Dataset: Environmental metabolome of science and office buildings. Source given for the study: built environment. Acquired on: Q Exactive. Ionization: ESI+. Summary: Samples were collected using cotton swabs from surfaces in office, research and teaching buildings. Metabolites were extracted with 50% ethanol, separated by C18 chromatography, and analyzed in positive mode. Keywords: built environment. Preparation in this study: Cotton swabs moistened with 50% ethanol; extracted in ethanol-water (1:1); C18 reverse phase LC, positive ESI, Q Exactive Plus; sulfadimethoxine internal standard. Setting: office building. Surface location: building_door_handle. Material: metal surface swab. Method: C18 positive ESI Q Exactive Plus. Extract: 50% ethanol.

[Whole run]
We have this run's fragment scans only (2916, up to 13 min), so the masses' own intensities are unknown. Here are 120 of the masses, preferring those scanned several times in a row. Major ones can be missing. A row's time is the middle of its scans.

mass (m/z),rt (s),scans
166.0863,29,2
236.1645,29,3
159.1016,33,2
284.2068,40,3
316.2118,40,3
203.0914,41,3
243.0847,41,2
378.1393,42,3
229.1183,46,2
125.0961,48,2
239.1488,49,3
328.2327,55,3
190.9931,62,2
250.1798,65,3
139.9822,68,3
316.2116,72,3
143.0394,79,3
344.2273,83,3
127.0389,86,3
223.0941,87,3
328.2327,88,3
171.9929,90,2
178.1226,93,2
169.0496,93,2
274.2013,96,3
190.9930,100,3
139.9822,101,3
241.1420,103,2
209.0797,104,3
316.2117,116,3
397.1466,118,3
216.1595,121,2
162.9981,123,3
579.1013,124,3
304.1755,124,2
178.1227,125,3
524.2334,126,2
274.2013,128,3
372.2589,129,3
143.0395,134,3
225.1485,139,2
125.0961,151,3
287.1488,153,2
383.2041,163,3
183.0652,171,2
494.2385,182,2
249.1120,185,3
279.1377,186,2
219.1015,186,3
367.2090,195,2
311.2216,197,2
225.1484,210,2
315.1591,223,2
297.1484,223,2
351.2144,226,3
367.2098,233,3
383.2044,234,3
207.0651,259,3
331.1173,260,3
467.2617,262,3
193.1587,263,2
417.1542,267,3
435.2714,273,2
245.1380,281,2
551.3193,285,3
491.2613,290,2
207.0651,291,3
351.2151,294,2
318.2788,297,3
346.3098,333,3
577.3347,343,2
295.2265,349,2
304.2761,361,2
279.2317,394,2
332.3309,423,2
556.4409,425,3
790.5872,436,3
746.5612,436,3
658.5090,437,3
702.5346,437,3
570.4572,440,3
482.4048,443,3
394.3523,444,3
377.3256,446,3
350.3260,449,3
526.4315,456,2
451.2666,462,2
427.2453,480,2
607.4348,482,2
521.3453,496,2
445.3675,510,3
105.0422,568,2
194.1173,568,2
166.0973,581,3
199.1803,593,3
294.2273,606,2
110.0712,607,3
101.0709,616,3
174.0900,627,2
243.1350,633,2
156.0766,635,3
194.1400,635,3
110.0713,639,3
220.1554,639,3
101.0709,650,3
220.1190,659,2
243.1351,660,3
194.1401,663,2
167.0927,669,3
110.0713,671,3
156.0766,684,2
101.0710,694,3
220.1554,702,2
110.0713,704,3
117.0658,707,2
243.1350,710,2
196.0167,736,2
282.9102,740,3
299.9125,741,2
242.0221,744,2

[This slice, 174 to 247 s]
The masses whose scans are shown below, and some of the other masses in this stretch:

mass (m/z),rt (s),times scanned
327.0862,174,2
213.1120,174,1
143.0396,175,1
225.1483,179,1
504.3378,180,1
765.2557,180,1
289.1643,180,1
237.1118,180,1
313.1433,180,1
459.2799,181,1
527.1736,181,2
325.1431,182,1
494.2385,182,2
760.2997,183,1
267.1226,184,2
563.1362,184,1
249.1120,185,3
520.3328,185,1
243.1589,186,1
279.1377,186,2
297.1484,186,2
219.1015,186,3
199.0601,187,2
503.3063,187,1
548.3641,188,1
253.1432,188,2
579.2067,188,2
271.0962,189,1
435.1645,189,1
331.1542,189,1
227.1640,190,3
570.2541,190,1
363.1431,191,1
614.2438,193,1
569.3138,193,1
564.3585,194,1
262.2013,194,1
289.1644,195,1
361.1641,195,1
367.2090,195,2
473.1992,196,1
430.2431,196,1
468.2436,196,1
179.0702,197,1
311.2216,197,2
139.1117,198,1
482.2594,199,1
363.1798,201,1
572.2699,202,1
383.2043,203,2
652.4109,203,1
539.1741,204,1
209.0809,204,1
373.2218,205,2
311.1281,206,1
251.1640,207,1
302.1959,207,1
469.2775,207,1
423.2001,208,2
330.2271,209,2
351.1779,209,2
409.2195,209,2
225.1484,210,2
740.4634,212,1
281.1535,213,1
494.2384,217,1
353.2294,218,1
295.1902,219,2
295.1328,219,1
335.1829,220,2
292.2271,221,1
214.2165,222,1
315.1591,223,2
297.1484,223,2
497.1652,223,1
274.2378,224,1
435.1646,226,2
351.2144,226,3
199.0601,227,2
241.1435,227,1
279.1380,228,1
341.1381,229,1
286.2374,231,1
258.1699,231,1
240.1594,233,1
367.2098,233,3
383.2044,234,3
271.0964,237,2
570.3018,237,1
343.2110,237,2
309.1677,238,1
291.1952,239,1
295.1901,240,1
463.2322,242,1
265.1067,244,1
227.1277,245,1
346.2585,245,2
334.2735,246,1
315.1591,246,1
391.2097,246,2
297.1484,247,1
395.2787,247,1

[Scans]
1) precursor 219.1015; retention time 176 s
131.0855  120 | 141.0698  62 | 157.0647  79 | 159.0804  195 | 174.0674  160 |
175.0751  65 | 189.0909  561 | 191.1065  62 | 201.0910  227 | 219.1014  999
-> The ion is C13H15O3+. Estimated probability 1.00.
Peak assignments: 131.0855: C10H11+ (C3H4O3 lost); 141.0698: C11H9+ (C2H6O3 lost); 157.0647: C11H9O+ (C2H6O2 lost); 159.0804: C11H11O+ (C2H4O2 lost); 174.0674: C11H10O2+•; 175.0751: C11H11O2+ (C2H4O lost); 189.0909: C12H13O2+ (CH2O lost); 191.1065: C12H15O2+ (CO lost); 201.0910: C13H13O2+ (H2O lost); 219.1014: C13H15O3+ precursor

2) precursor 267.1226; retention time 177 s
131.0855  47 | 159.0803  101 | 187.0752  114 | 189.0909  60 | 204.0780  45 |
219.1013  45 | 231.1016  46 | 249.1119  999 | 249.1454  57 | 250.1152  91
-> Ion C14H19O5+, likely [M+H]+ of C14H18O5; structure open. Estimated probability 0.95.
Peak assignments: 131.0855: C10H11+ (C4H8O5 lost); 159.0803: C11H11O+ (C3H8O4 lost); 187.0752: C12H11O2+; 189.0909: C12H13O2+ (C2H6O3 lost); 219.1013: C13H15O3+ (CH4O2 lost); 231.1016: C14H15O3+ (2 H2O lost); 249.1119: C14H17O4+ (H2O lost)

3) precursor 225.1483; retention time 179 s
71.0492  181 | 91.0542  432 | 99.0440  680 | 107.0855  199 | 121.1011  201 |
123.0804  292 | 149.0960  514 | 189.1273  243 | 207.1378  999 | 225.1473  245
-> Ion C13H21O3+, likely [M+H]+ of C13H20O3; structure open. Estimated probability 0.89.
Peak assignments: 71.0492: C4H7O+ (C9H14O2 lost); 91.0542: C7H7+ (C6H14O3 lost); 99.0440: C5H7O2+ (C8H14O lost); 107.0855: C8H11+ (C5H10O3 lost); 121.1011: C9H13+ (C4H8O3 lost); 123.0804: C8H11O+ (C5H10O2 lost); 149.0960: C10H13O+ (C3H8O2 lost); 189.1273: C13H17O+ (2 H2O lost); 207.1378: C13H19O2+ (H2O lost); 225.1473: C13H21O3+ precursor

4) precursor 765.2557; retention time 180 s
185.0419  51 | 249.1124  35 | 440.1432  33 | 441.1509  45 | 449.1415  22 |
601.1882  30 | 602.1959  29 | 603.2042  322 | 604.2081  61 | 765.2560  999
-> Neutral formula C34H46O18 ([M+Na]+); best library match Eleutheroside E, SMILES COc1cc(C2OCC3C(c4cc(OC)c(OC5OC(CO)C(O)C(O)C5O)c(OC)c4)OCC23)cc(OC)c1OC1OC(CO)C(O)C(O)C1O. Stereochemistry is not determined. Compound class: Lignans, neolignans and related compounds > Lignan glycosides.
Peak assignments: 185.0419: C6H10NaO5+; 440.1432: C22H25NaO8+•; 441.1509: C22H26NaO8+; 449.1415: C20H26NaO10+; 601.1882: C28H34NaO13+ (C6H12O5 lost); 603.2042: C28H36NaO13+ (C6H10O5 lost); 765.2560: C34H46NaO18+ precursor

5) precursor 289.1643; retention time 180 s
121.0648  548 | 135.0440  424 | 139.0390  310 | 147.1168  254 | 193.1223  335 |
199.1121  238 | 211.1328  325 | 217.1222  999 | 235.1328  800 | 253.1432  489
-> Ion C14H25O6+, likely [M+H]+ of C14H24O6; structure open. Estimated probability 0.97.
Peak assignments: 121.0648: C8H9O+; 135.0440: C8H7O2+; 139.0390: C7H7O3+; 147.1168: C11H15+; 193.1223: C12H17O2+; 199.1121: C14H15O+; 211.1328: C12H19O3+ (C2H6O3 lost); 217.1222: C14H17O2+; 235.1328: C14H19O3+ (3 H2O lost); 253.1432: C14H21O4+ (2 H2O lost)
Structure candidates for C14H24O6 [M+H]+, most likely first: 3,10-dihydroxy-4,9-dimethyldodec-6-enedioic acid, CC(CC=CCC(C)C(O)CC(=O)O)C(O)CC(=O)O 0.30; something else 0.70

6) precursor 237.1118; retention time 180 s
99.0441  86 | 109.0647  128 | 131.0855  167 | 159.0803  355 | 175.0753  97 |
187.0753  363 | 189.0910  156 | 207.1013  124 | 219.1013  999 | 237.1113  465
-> Ion C13H17O4+, likely [M+H]+ of C13H16O4; structure open. Estimated probability 0.92.
Peak assignments: 99.0441: C5H7O2+ (C8H10O2 lost); 109.0647: C7H9O+ (C6H8O3 lost); 131.0855: C10H11+ (C3H6O4 lost); 159.0803: C11H11O+ (C2H6O3 lost); 175.0753: C11H11O2+ (C2H6O2 lost); 187.0753: C12H11O2+; 189.0910: C12H13O2+ (CH4O2 lost); 207.1013: C12H15O3+ (CH2O lost); 219.1013: C13H15O3+ (H2O lost); 237.1113: C13H17O4+ precursor

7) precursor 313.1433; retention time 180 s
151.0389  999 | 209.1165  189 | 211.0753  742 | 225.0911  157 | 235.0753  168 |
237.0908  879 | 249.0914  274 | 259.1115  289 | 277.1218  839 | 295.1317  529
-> The ion is C19H21O4+. Estimated probability 1.00.
Peak assignments: 151.0389: C8H7O3+ (C11H14O lost); 209.1165: C12H17O3+ (C7H4O lost); 211.0753: C14H11O2+ (C5H10O2 lost); 225.0911: C15H13O2+ (C4H8O2 lost); 235.0753: C16H11O2+; 237.0908: C16H13O2+ (C3H8O2 lost); 249.0914: C17H13O2+; 259.1115: C19H15O+ (3 H2O lost); 277.1218: C19H17O2+ (2 H2O lost)

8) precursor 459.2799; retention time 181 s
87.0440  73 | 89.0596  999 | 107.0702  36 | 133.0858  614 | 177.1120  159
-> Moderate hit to decaethylene glycol, OCCOCCOCCOCCOCCOCCOCCOCCOCCOCCO; C20H42O11 as [M+H]+. The formula is firmer than the structure. Compound class: Organic oxygen compounds / Organooxygen compounds.
Peak assignments: 87.0440: C4H7O2+; 89.0596: C4H9O2+; 107.0702: C4H11O3+; 133.0858: C6H13O3+; 177.1120: C8H17O4+

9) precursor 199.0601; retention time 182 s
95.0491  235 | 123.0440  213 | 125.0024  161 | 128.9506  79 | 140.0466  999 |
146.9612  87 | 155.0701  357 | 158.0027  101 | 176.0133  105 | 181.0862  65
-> Tentative: Syringic acid (C9H10O5, [M+H]+), COc1cc(C(=O)O)cc(OC)c1O, or a close isomer. Compound class: Benzene and substituted derivatives.
Peak assignments: 95.0491: C6H7O+ (C3H4O4 lost); 123.0440: C7H7O2+ (C2H4O3 lost); 140.0466: C7H8O3+•; 155.0701: C8H11O3+ (CO2 lost)

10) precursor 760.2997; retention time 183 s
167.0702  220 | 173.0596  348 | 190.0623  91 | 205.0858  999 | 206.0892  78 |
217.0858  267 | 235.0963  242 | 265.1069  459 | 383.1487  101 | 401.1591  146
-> Elutes with scan 4, and the two masses fit one molecule, C34H46O18, as [M+Na]+ there and [M+NH4]+ here. Neutral formula C34H46O18 ([M+NH4]+); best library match Eleutheroside E, SMILES COc1cc(C2OCC3C(c4cc(OC)c(OC5OC(CO)C(O)C(O)C5O)c(OC)c4)OCC23)cc(OC)c1OC1OC(CO)C(O)C(O)C1O. Regioisomers cannot be ruled out by MS2. Class: Lignans, neolignans and related compounds / Lignan glycosides.
Peak assignments: 167.0702: C9H11O3+; 173.0596: C11H9O2+; 205.0858: C12H13O3+; 217.0858: C13H13O3+; 235.0963: C13H15O4+; 265.1069: C14H17O5+; 383.1487: C22H23O6+; 401.1591: C22H25O7+

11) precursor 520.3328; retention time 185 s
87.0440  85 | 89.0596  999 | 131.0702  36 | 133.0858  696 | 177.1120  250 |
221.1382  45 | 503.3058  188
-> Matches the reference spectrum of undecaethylene glycol. Formula C22H46O12, ion [M+NH4]+, structure OCCOCCOCCOCCOCCOCCOCCOCCOCCOCCOCCO. Compound class: Organic oxygen compounds / Organooxygen compounds.
Peak assignments: 87.0440: C4H7O2+; 89.0596: C4H9O2+ (*CCOCCO); 131.0702: C6H11O3+; 133.0858: C6H13O3+ (*CCOCCOCCO); 177.1120: C8H17O4+ (*CCOCCOCCOCCO); 221.1382: C10H21O5+ (*CCOCCOCCOCCOCCO); 503.3058: C22H47O12+ (NH3 lost)

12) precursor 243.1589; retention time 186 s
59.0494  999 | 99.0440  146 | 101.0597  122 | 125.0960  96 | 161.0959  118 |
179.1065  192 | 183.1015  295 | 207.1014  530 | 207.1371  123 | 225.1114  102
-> The ion is C13H23O4+. Estimated probability 0.96.
Peak assignments: 59.0494: C3H7O+ (C10H16O3 lost); 99.0440: C5H7O2+ (C8H16O2 lost); 101.0597: C5H9O2+ (C8H14O2 lost); 161.0959: C11H13O+; 179.1065: C11H15O2+; 183.1015: C10H15O3+ (C3H8O lost); 207.1371: C13H19O2+ (2 H2O lost)

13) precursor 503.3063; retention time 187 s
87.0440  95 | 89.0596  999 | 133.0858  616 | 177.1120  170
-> Elutes with scan 11, and the two masses fit one molecule, C22H46O12, as [M+NH4]+ there and [M+H]+ here. Neutral formula C22H46O12 ([M+H]+); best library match undecaethylene glycol, SMILES OCCOCCOCCOCCOCCOCCOCCOCCOCCOCCOCCO. Class: Organic oxygen compounds > Organooxygen compounds.
Peak assignments: 87.0440: C4H7O2+; 89.0596: C4H9O2+ (*CCOCCO); 133.0858: C6H13O3+ (*CCOCCOCCO); 177.1120: C8H17O4+ (*CCOCCOCCOCCO)

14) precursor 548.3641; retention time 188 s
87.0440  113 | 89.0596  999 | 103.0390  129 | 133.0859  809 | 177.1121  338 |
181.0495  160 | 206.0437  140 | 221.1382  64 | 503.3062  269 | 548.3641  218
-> Ion C24H54NO12+, likely [M+NH4]+ of C24H50O12; structure open. Estimated probability 0.92. Class: Organooxygen compounds.
Peak assignments: 87.0440: C4H7O2+; 89.0596: C4H9O2+; 103.0390: C4H7O3+; 133.0859: C6H13O3+; 177.1121: C8H17O4+; 181.0495: C9H9O4+; 206.0437: C10H8NO4+; 221.1382: C10H21O5+; 503.3062: C22H47O12+ (C2H7N lost); 548.3641: C24H54NO12+ precursor
Structure candidates for C24H50O12 [M+NH4]+, most likely first: CCOCCOCCOCCOCCOCCOCCOCCOCCOCCOCCOCCO (in silico) 0.13; something else 0.87

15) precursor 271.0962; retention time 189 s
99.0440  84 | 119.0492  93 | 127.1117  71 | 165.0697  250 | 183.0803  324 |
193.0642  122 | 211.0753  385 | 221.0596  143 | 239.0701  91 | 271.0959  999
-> Ion C16H15O4+, likely [M+H]+ of C16H14O4; structure open. Estimated probability 0.92. Class: Stilbenes.
Peak assignments: 99.0440: C5H7O2+ (C11H8O2 lost); 119.0492: C8H7O+ (C8H8O3 lost); 165.0697: C13H9+ (C3H6O4 lost); 183.0803: C13H11O+ (C3H4O3 lost); 193.0642: C14H9O+ (C2H6O3 lost); 211.0753: C14H11O2+ (C2H4O2 lost); 221.0596: C15H9O2+; 239.0701: C15H11O3+ (CH4O lost); 271.0959: C16H15O4+ precursor
Structure candidates for C16H14O4 [M+H]+, most likely first: COc1cc(C=Cc2ccc(O)c(C=O)c2)ccc1O 0.12; COc1cc(C=Cc2ccc(O)cc2)cc(C=O)c1O (in silico) 0.05; something else 0.83

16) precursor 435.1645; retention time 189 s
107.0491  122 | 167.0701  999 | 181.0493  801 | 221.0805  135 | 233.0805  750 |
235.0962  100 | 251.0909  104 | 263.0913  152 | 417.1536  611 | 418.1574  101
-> Ion C22H27O9+, likely [M+H]+ of C22H26O9; structure open. Estimated probability 1.00. Class: Furanoid lignans.
Peak assignments: 107.0491: C7H7O+; 167.0701: C9H11O3+; 181.0493: C9H9O4+; 221.0805: C12H13O4+; 233.0805: C13H13O4+; 235.0962: C13H15O4+; 251.0909: C13H15O5+ (C9H12O4 lost); 263.0913: C14H15O5+ (C8H12O4 lost); 417.1536: C22H25O8+ (H2O lost)
Structure candidates for C22H26O9 [M+H]+, most likely first: Ciwujiatone, COc1cc(C(=O)C2COC(c3cc(OC)c(O)c(OC)c3)C2CO)cc(OC)c1O 0.45; COc1cc(C2OCC3C2COC3(O)c2cc(OC)c(O)c(OC)c2)cc(OC)c1O (in silico) 0.03; something else 0.52

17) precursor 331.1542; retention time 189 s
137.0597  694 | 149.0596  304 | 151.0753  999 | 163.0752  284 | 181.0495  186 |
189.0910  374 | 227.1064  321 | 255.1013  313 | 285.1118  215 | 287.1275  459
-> The ion is C19H23O5+. Estimated probability 1.00.
Peak assignments: 137.0597: C8H9O2+ (C11H14O3 lost); 149.0596: C9H9O2+ (C10H14O3 lost); 151.0753: C9H11O2+ (C10H12O3 lost); 163.0752: C10H11O2+ (C9H12O3 lost); 181.0495: C9H9O4+ (C10H14O lost); 189.0910: C12H13O2+ (C7H10O3 lost); 227.1064: C15H15O2+ (C4H8O3 lost); 255.1013: C16H15O3+ (C3H8O2 lost); 285.1118: C17H17O4+ (C2H6O lost); 287.1275: C17H19O4+ (C2H4O lost)

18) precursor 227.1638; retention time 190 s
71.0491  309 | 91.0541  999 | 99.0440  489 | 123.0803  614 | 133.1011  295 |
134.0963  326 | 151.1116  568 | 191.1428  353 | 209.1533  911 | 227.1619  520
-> The ion is C13H23O3+. Estimated probability 1.00.
Peak assignments: 71.0491: C4H7O+ (C9H16O2 lost); 91.0541: C7H7+; 99.0440: C5H7O2+ (C8H16O lost); 123.0803: C8H11O+ (C5H12O2 lost); 133.1011: C10H13+; 151.1116: C10H15O+ (C3H8O2 lost); 191.1428: C13H19O+ (2 H2O lost); 209.1533: C13H21O2+ (H2O lost); 227.1619: C13H23O3+ precursor

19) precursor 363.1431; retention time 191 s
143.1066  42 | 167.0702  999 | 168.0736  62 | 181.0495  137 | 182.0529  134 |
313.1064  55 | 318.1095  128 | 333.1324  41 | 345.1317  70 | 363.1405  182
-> Ion C19H23O7+, likely [M+H]+ of C19H22O7; structure open. Estimated probability 0.97.
Peak assignments: 143.1066: C8H15O2+; 167.0702: C9H11O3+ (C10H12O4 lost); 181.0495: C9H9O4+ (C10H14O3 lost); 313.1064: C18H17O5+; 318.1095: C17H18O6+•; 333.1324: C18H21O6+ (CH2O lost); 363.1405: C19H23O7+ precursor

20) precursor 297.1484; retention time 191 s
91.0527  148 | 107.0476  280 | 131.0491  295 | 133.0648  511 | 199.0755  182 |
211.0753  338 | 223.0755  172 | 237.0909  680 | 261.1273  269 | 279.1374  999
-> The ion is C19H21O3+. Estimated probability 0.98.
Peak assignments: 131.0491: C9H7O+ (C10H14O2 lost); 133.0648: C9H9O+ (C10H12O2 lost); 199.0755: C13H11O2+ (C6H10O lost); 211.0753: C14H11O2+ (C5H10O lost); 223.0755: C15H11O2+ (C4H10O lost); 237.0909: C16H13O2+ (C3H8O lost); 261.1273: C19H17O+ (2 H2O lost); 279.1374: C19H19O2+ (H2O lost)

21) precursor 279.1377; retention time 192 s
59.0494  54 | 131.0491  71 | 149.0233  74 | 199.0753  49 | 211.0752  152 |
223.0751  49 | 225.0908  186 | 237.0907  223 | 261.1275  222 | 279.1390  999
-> The ion is C19H19O2+. Estimated probability 1.00.
Peak assignments: 59.0494: C3H7O+; 131.0491: C9H7O+ (C10H12O lost); 199.0753: C13H11O2+ (C6H8 lost); 211.0752: C14H11O2+ (C5H8 lost); 223.0751: C15H11O2+ (C4H8 lost); 225.0908: C15H13O2+ (C4H6 lost); 237.0907: C16H13O2+ (C3H6 lost); 261.1275: C19H17O+ (H2O lost); 279.1390: C19H19O2+ precursor

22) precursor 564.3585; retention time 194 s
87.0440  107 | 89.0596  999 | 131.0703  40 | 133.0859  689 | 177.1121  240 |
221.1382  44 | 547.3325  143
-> [M+NH4]+ of dodecaethylene glycol (C24H50O13); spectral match. OCCOCCOCCOCCOCCOCCOCCOCCOCCOCCOCCOCCO. Class: Organic oxygen compounds > Organooxygen compounds.
Peak assignments: 87.0440: C4H7O2+; 89.0596: C4H9O2+ (*CCOCCO); 131.0703: C6H11O3+; 133.0859: C6H13O3+ (*CCOCCOCCO); 177.1121: C8H17O4+ (*CCOCCOCCOCCO); 221.1382: C10H21O5+ (*CCOCCOCCOCCOCCO); 547.3325: C24H51O13+ (NH3 lost)

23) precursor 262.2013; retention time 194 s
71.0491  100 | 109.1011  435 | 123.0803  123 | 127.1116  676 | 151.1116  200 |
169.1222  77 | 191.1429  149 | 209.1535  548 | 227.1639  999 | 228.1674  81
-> Ion C13H28NO4+, likely [M+NH4]+ of C13H24O4; structure open. Estimated probability 0.99.
Peak assignments: 71.0491: C4H7O+ (C9H21NO3 lost); 109.1011: C8H13+; 123.0803: C8H11O+; 127.1116: C8H15O+ (C5H13NO3 lost); 151.1116: C10H15O+; 169.1222: C10H17O2+; 191.1429: C13H19O+; 209.1535: C13H21O2+ (2 H2O + NH3 lost); 227.1639: C13H23O3+ (H2O + NH3 lost)
Structure candidates for C13H24O4 [M+NH4]+, most likely first: CC(=O)CCC(O)C1(C)CCC(C(C)(C)O)O1 0.11; something else 0.89

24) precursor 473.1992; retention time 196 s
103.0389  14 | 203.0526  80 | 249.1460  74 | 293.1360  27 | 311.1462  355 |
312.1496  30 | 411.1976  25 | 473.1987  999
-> Ion C20H34NaO11+, likely [M+Na]+ of C20H34O11; structure open. Estimated probability 0.98.
Peak assignments: 203.0526: C6H12NaO6+; 249.1460: C13H22NaO3+; 293.1360: C14H22NaO5+ (C6H12O6 lost); 311.1462: C14H24NaO6+ (C6H10O5 lost); 411.1976: C19H32NaO8+ (CH2O3 lost); 473.1987: C20H34NaO11+ precursor
Structure candidates for C20H34O11 [M+Na]+, most likely first: CC(CC=CCC(C)C(CC(=O)O)OC1OC(CO)C(O)C(O)C1O)C(O)CC(=O)O 0.10; something else 0.90

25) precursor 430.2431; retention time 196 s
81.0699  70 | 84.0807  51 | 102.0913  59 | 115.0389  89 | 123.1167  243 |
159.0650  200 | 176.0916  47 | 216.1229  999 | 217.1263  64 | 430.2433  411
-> The ion is C21H36NO8+. Estimated probability 0.99. Class: Carboxylic acids and derivatives.
Peak assignments: 81.0699: C6H9+; 84.0807: C5H10N+; 102.0913: C5H12NO+; 115.0389: C5H7O3+; 123.1167: C9H15+; 159.0650: C7H11O4+; 176.0916: C7H14NO4+; 216.1229: C10H18NO4+; 430.2433: C21H36NO8+ precursor

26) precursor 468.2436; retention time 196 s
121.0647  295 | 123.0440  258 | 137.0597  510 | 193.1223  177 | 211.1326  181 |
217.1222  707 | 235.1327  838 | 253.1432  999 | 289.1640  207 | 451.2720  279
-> Appears at about the same time as scan 24, and the two masses fit one molecule, C20H34O11, as [M+Na]+ there and [M+NH4]+ here. So this ion is probably C20H38NO11+.
Peak assignments: 121.0647: C8H9O+; 123.0440: C7H7O2+; 137.0597: C8H9O2+; 193.1223: C12H17O2+; 211.1326: C12H19O3+; 217.1222: C14H17O2+; 235.1327: C14H19O3+; 253.1432: C14H21O4+; 289.1640: C14H25O6+ (C6H13NO5 lost)

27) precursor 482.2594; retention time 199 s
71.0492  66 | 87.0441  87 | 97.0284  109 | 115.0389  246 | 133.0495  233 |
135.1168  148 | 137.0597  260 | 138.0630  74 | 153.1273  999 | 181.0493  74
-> Ion C21H40NO11+, likely [M+NH4]+ of C21H36O11; structure open. Estimated probability 0.96.
Peak assignments: 71.0492: C4H7O+; 87.0441: C4H7O2+; 97.0284: C5H5O2+; 115.0389: C5H7O3+; 133.0495: C5H9O4+; 135.1168: C10H15+; 137.0597: C8H9O2+; 153.1273: C10H17O+; 181.0493: C9H9O4+
Structure candidates for C21H36O11 [M+NH4]+, most likely first: C=CC1(C)CCC(C(C)(C)OC2OC(COC3OCC(O)(CO)C3O)C(O)C(O)C2O)O1 0.13; CC1(C)C2CCC(O)(COC3OC(COC4OCC(O)(CO)C4O)C(O)C(O)C3O)C1C2 0.04; CC1(C)OC2(C)CCC1CC2OC1OC(COC2OCC(O)(CO)C2O)C(O)C(O)C1O 0.04; Linalool oxide D 3-[apiosyl-(1->6)-glucoside], C=CC1(C)CCC(OC2OC(COC3OCC(O)(CO)C3O)C(O)C(O)C2O)C(C)(C)O1 0.04; something else 0.75

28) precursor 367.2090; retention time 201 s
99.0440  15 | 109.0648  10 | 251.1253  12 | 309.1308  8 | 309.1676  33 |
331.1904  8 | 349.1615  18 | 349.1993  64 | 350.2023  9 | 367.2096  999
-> Ion C18H32NaO6+, likely [M+Na]+ of C18H32O6; structure open. Estimated probability 0.93.
Peak assignments: 99.0440: C5H7O2+; 109.0648: C7H9O+; 251.1253: C12H20NaO4+ (C6H12O2 lost); 309.1308: C14H22NaO6+ (C4H10 lost); 309.1676: C15H26NaO5+ (C3H6O lost); 349.1993: C18H30NaO5+ (H2O lost); 367.2096: C18H32NaO6+ precursor

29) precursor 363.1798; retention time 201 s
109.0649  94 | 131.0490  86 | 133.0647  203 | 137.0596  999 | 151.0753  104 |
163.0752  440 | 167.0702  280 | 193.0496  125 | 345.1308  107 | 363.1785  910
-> Tentatively Secoisolariciresinol, COc1cc(CC(CO)C(CO)Cc2ccc(O)c(OC)c2)ccc1O (C20H26O6, [M+H]+). Estimated probability 0.59.
Peak assignments: 109.0649: C7H9O+; 131.0490: C9H7O+; 133.0647: C9H9O+; 137.0596: C8H9O2+; 151.0753: C9H11O2+; 163.0752: C10H11O2+; 167.0702: C9H11O3+ (C11H16O3 lost); 193.0496: C10H9O4+ (C10H18O2 lost); 363.1785: C20H27O6+ precursor
Structure candidates for C20H26O6 [M+H]+, most likely first: Secoisolariciresinol, COc1cc(CC(CO)C(CO)Cc2ccc(O)c(OC)c2)ccc1O 0.59; Tetrahydrodehydrodiconiferyl alcohol, COc1cc(CC(CO)c2cc(CCCO)cc(OC)c2O)ccc1O 0.03; something else 0.38

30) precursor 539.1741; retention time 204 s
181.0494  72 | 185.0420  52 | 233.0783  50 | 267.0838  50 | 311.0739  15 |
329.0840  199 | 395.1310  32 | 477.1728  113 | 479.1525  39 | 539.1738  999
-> Ion C23H32NaO13+, likely [M+Na]+ of C23H32O13; structure open. Estimated probability 0.98. Class: Saccharolipids.
Peak assignments: 181.0494: C9H9O4+; 185.0420: C6H10NaO5+; 233.0783: C11H14NaO4+; 267.0838: C11H16NaO6+; 311.0739: C12H16NaO8+; 329.0840: C12H18NaO9+; 395.1310: C17H24NaO9+ (C6H8O4 lost); 477.1728: C22H30NaO10+ (CH2O3 lost); 479.1525: C21H28NaO11+ (C2H4O2 lost); 539.1738: C23H32NaO13+ precursor
Structure candidates for C23H32O13 [M+Na]+, most likely first: COc1cc(C=CCO)cc(OC)c1OC1OC(COC(=O)CC(C)(O)CC(=O)O)C(O)C(O)C1O 0.44; COC(=O)CCc1ccc(OC)cc1OC1OC(COC(=O)CC(C)(O)CC(=O)O)C(O)C(O)C1O 0.05; something else 0.51

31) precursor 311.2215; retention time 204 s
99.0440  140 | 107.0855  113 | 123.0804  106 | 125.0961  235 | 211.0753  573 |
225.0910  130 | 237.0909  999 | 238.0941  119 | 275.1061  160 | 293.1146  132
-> The ion is C18H31O4+. This scan alone may not settle the call. Much of the strong signal is not assigned to this ion.

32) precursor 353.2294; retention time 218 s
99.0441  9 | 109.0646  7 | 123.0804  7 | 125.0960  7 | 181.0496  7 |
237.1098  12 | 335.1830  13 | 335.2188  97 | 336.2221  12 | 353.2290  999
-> Ion C18H34NaO5+, likely [M+Na]+ of C18H34O5; structure open. Estimated probability 0.96.
Peak assignments: 99.0441: C5H7O2+; 109.0646: C7H9O+; 123.0804: C8H11O+; 237.1098: C11H18NaO4+ (C7H16O lost); 335.2188: C18H32NaO4+ (H2O lost); 353.2290: C18H34NaO5+ precursor

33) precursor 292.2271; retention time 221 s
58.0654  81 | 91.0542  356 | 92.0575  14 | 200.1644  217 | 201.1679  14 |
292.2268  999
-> Ion C18H30NO2+, likely [M]+ of C18H30NO2; structure open. Estimated probability 0.93. Class: Benzene and substituted derivatives.
Peak assignments: 58.0654: C3H8N+; 91.0542: C7H7+; 200.1644: C11H22NO2+ (C7H8 lost); 292.2268: C18H30NO2+ precursor
Structure candidates for C18H30NO2 [M]+, most likely first: C[N+](C)(CCCCCCCCC(=O)O)Cc1ccccc1 (in silico) 0.21; something else 0.79

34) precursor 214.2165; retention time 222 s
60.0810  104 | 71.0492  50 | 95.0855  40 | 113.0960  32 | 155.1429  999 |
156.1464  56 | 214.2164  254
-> The ion is C13H28NO+. Estimated probability 1.00.
Peak assignments: 60.0810: C3H10N+ (C10H18O lost); 71.0492: C4H7O+ (C9H21N lost); 155.1429: C10H19O+ (C3H9N lost); 214.2164: C13H28NO+ precursor
Structure candidates for C13H28NO [M]+, most likely first: CCCCCCC(=O)CCC[N+](C)(C)C (in silico) 0.10; something else 0.90

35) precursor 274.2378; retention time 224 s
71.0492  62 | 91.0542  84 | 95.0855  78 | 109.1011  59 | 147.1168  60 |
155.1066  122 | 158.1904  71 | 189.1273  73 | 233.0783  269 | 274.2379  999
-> Small ions: 158.1904 C10H24N+, 71.0492 C4H7O+.

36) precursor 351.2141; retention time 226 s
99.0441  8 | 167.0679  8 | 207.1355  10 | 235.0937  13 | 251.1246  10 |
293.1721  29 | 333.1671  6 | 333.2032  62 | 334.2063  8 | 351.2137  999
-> Ion C18H32NaO5+, likely [M+Na]+ of C18H32O5; structure open. Estimated probability 0.98.
Peak assignments: 99.0441: C5H7O2+; 167.0679: C7H12NaO3+ (C11H20O2 lost); 207.1355: C11H20NaO2+ (C7H12O3 lost); 235.0937: C11H16NaO4+ (C7H16O lost); 251.1246: C12H20NaO4+ (C6H12O lost); 293.1721: C15H26NaO4+ (C3H6O lost); 333.2032: C18H30NaO4+ (H2O lost); 351.2137: C18H32NaO5+ precursor

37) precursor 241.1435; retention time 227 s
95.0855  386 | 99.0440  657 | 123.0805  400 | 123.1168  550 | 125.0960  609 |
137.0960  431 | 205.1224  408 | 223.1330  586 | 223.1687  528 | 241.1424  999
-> Ion C13H21O4+, likely [M+H]+ of C13H20O4; structure open. Estimated probability 0.76.
Peak assignments: 95.0855: C7H11+ (C6H10O4 lost); 99.0440: C5H7O2+ (C8H14O2 lost); 123.0805: C8H11O+ (C5H10O3 lost); 123.1168: C9H15+ (C4H6O4 lost); 137.0960: C9H13O+ (C4H8O3 lost); 205.1224: C13H17O2+ (2 H2O lost); 223.1330: C13H19O3+ (H2O lost); 241.1424: C13H21O4+ precursor

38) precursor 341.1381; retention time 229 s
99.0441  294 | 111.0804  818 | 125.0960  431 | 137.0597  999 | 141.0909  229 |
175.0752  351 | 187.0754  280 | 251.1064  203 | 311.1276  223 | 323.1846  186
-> The ion is C20H21O5+. Estimated probability 0.98.
Peak assignments: 99.0441: C5H7O2+; 111.0804: C7H11O+; 137.0597: C8H9O2+; 141.0909: C8H13O2+; 175.0752: C11H11O2+ (C9H10O3 lost); 187.0754: C12H11O2+ (C8H10O3 lost); 251.1064: C17H15O2+ (C3H6O3 lost); 311.1276: C19H19O4+ (CH2O lost)
Structure candidates for C20H22O6 [M+H-H2O]+, most likely first: Dehydrodiconiferyl alcohol, COc1cc(C2Oc3c(OC)cc(C=CCO)cc3C2CO)ccc1O 0.16; pinoresinol, COc1cc(C2OCC3C(c4ccc(O)c(OC)c4)OCC23)ccc1O 0.11; something else 0.73

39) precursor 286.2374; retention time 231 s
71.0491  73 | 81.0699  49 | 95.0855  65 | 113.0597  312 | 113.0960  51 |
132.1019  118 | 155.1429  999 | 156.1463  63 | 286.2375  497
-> The ion is C16H32NO3+. Estimated probability 0.99.
Peak assignments: 71.0491: C4H7O+; 81.0699: C6H9+; 95.0855: C7H11+ (C9H21NO3 lost); 113.0597: C6H9O2+ (C10H23NO lost); 113.0960: C7H13O+ (C9H19NO2 lost); 132.1019: C6H14NO2+ (C10H18O lost); 155.1429: C10H19O+ (C6H13NO2 lost); 286.2375: C16H32NO3+ precursor

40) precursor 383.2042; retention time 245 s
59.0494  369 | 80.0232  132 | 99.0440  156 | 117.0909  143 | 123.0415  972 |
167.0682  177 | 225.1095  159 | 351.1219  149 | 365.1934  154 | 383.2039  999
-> Ion formula probably C18H32NaO7+. This ion alone may not settle the call. Estimated probability 0.75.
Peak assignments: 59.0494: C3H7O+; 99.0440: C5H7O2+; 117.0909: C6H13O2+; 123.0415: C5H8NaO2+; 167.0682: C7H12NaO3+; 225.1095: C10H18NaO4+ (C8H14O3 lost); 365.1934: C18H30NaO6+ (H2O lost); 383.2039: C18H32NaO7+ precursor

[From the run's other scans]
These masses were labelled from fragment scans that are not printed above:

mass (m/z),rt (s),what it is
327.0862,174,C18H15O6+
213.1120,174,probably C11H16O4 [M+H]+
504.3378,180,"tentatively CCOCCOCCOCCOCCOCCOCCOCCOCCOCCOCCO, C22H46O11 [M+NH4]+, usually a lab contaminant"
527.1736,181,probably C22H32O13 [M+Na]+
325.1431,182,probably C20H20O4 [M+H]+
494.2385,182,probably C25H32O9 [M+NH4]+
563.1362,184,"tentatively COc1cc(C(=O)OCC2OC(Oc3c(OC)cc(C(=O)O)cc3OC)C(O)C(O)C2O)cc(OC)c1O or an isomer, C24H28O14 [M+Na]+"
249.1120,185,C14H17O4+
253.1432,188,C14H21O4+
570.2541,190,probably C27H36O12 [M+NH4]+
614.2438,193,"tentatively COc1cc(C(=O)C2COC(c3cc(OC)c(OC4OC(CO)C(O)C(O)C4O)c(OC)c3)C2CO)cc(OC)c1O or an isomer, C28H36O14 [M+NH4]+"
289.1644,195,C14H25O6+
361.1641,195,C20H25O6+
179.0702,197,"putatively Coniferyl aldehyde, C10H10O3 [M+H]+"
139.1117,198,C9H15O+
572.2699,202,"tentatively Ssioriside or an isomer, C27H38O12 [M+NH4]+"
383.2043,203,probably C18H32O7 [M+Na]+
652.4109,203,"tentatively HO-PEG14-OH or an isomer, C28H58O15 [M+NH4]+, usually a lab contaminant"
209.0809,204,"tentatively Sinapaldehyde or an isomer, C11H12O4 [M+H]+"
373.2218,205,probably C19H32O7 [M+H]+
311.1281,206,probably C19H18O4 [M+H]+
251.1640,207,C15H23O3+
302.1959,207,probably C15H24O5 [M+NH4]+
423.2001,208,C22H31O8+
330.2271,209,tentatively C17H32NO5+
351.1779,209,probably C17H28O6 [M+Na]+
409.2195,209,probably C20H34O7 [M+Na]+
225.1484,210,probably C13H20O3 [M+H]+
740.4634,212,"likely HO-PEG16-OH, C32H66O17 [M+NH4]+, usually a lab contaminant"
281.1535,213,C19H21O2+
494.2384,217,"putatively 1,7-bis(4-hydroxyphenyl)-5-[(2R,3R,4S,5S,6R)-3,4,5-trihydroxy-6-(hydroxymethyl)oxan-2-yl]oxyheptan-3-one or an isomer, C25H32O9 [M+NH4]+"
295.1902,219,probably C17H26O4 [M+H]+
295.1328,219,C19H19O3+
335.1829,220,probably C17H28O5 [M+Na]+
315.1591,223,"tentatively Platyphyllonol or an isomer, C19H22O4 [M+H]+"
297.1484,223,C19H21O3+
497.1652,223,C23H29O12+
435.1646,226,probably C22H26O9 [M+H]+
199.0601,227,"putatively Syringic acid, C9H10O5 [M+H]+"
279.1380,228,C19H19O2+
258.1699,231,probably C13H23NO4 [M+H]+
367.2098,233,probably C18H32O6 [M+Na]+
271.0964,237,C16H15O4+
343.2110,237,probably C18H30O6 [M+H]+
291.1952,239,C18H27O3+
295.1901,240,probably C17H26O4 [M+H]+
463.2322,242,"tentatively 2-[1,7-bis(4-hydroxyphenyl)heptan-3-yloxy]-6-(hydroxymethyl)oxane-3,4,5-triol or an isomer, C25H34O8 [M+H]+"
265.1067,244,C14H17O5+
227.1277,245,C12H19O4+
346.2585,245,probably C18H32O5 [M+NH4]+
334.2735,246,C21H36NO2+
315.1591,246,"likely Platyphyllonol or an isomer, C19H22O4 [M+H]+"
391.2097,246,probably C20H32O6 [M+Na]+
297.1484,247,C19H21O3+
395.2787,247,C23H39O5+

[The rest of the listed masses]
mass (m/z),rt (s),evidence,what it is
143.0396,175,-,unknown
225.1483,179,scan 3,probably C13H20O3 [M+H]+
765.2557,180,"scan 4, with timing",probably [M+Na]+ of the molecule that gives 760.2997 (putatively Eleutheroside E or an isomer)
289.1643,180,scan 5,probably C14H24O6 [M+H]+
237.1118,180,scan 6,probably C13H16O4 [M+H]+
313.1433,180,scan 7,C19H21O4+
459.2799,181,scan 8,"tentatively decaethylene glycol or an isomer, C20H42O11 [M+H]+, usually a lab contaminant"
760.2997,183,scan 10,"putatively Eleutheroside E or an isomer, C34H46O18 [M+NH4]+"
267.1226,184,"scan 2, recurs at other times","probably C14H18O5 [M+H]+ (perhaps background, or a peak's tail)"
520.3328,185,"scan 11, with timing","probably [M+NH4]+ of the molecule that gives 503.3063 (putatively undecaethylene glycol), usually a lab contaminant"
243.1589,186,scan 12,C13H23O4+
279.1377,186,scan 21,C19H19O2+
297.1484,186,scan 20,C19H21O3+
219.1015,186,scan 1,C13H15O3+
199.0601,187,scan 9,"tentatively Syringic acid or an isomer, C9H10O5 [M+H]+"
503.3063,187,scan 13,"putatively undecaethylene glycol, C22H46O12 [M+H]+, usually a lab contaminant"
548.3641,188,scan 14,probably C24H50O12 [M+NH4]+
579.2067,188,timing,probably [M+H-H2O]+ of the molecule that gives 614.2438 (C28H36O14)
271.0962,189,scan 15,probably C16H14O4 [M+H]+
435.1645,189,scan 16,probably C22H26O9 [M+H]+
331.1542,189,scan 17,C19H23O5+
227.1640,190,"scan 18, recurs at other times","C13H23O3+ (perhaps background, or a peak's tail)"
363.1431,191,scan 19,probably C19H22O7 [M+H]+
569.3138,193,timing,"probably [M+Na]+ of the molecule that gives 564.3585 (putatively dodecaethylene glycol), usually a lab contaminant"
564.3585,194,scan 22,"putatively dodecaethylene glycol, C24H50O13 [M+NH4]+, usually a lab contaminant"
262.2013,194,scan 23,probably C13H24O4 [M+NH4]+
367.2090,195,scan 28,probably C18H32O6 [M+Na]+
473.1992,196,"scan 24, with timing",probably [M+Na]+ of the molecule that gives 468.2436 (C20H34O11)
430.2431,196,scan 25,C21H36NO8+
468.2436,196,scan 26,probably C20H34O11 [M+NH4]+
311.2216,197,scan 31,probably C18H31O4+ (the spectrum may be mixed)
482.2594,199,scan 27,probably C21H36O11 [M+NH4]+
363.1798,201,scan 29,"tentatively Secoisolariciresinol, C20H26O6 [M+H]+"
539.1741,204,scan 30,probably C23H32O13 [M+Na]+
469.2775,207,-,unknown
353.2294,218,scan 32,probably C18H34O5 [M+Na]+
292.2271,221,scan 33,probably C18H30NO2 [M]+
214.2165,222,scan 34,C13H28NO+
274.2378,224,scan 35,unknown
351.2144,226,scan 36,probably C18H32O5 [M+Na]+
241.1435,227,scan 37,probably C13H20O4 [M+H]+
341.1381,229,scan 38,C20H21O5+
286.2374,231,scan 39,C16H32NO3+
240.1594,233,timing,probably [M+H-H2O]+ of the molecule that gives 258.1699 (C13H23NO4)
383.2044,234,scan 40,tentatively C18H32NaO7+
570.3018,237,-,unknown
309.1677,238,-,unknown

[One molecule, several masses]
- At 183 s, 2 masses probably come from one molecule, putatively Eleutheroside E or an isomer (C34H46O18): 760.2997 [M+NH4]+ and 765.2557 [M+Na]+.
- At 187 s, 2 masses probably come from one molecule, putatively undecaethylene glycol (C22H46O12), usually a lab contaminant: 503.3063 [M+H]+ and 520.3328 [M+NH4]+.
- At 193 s, 2 masses probably come from one molecule, tentatively COc1cc(C(=O)C2COC(c3cc(OC)c(OC4OC(CO)C(O)C(O)C4O)c(OC)c3)C2CO)cc(OC)c1O or an isomer (C28H36O14): 614.2438 [M+NH4]+ and 579.2067 [M+H-H2O]+.
- At 194 s, 2 masses probably come from one molecule, putatively dodecaethylene glycol (C24H50O13), usually a lab contaminant: 564.3585 [M+NH4]+ and 569.3138 [M+Na]+.
- At 196 s, 2 masses probably come from one molecule, C20H34O11: 468.2436 [M+NH4]+ and 473.1992 [M+Na]+.
- At 231 s, 2 masses probably come from one molecule, C13H23NO4: 258.1699 [M+H]+ and 240.1594 [M+H-H2O]+.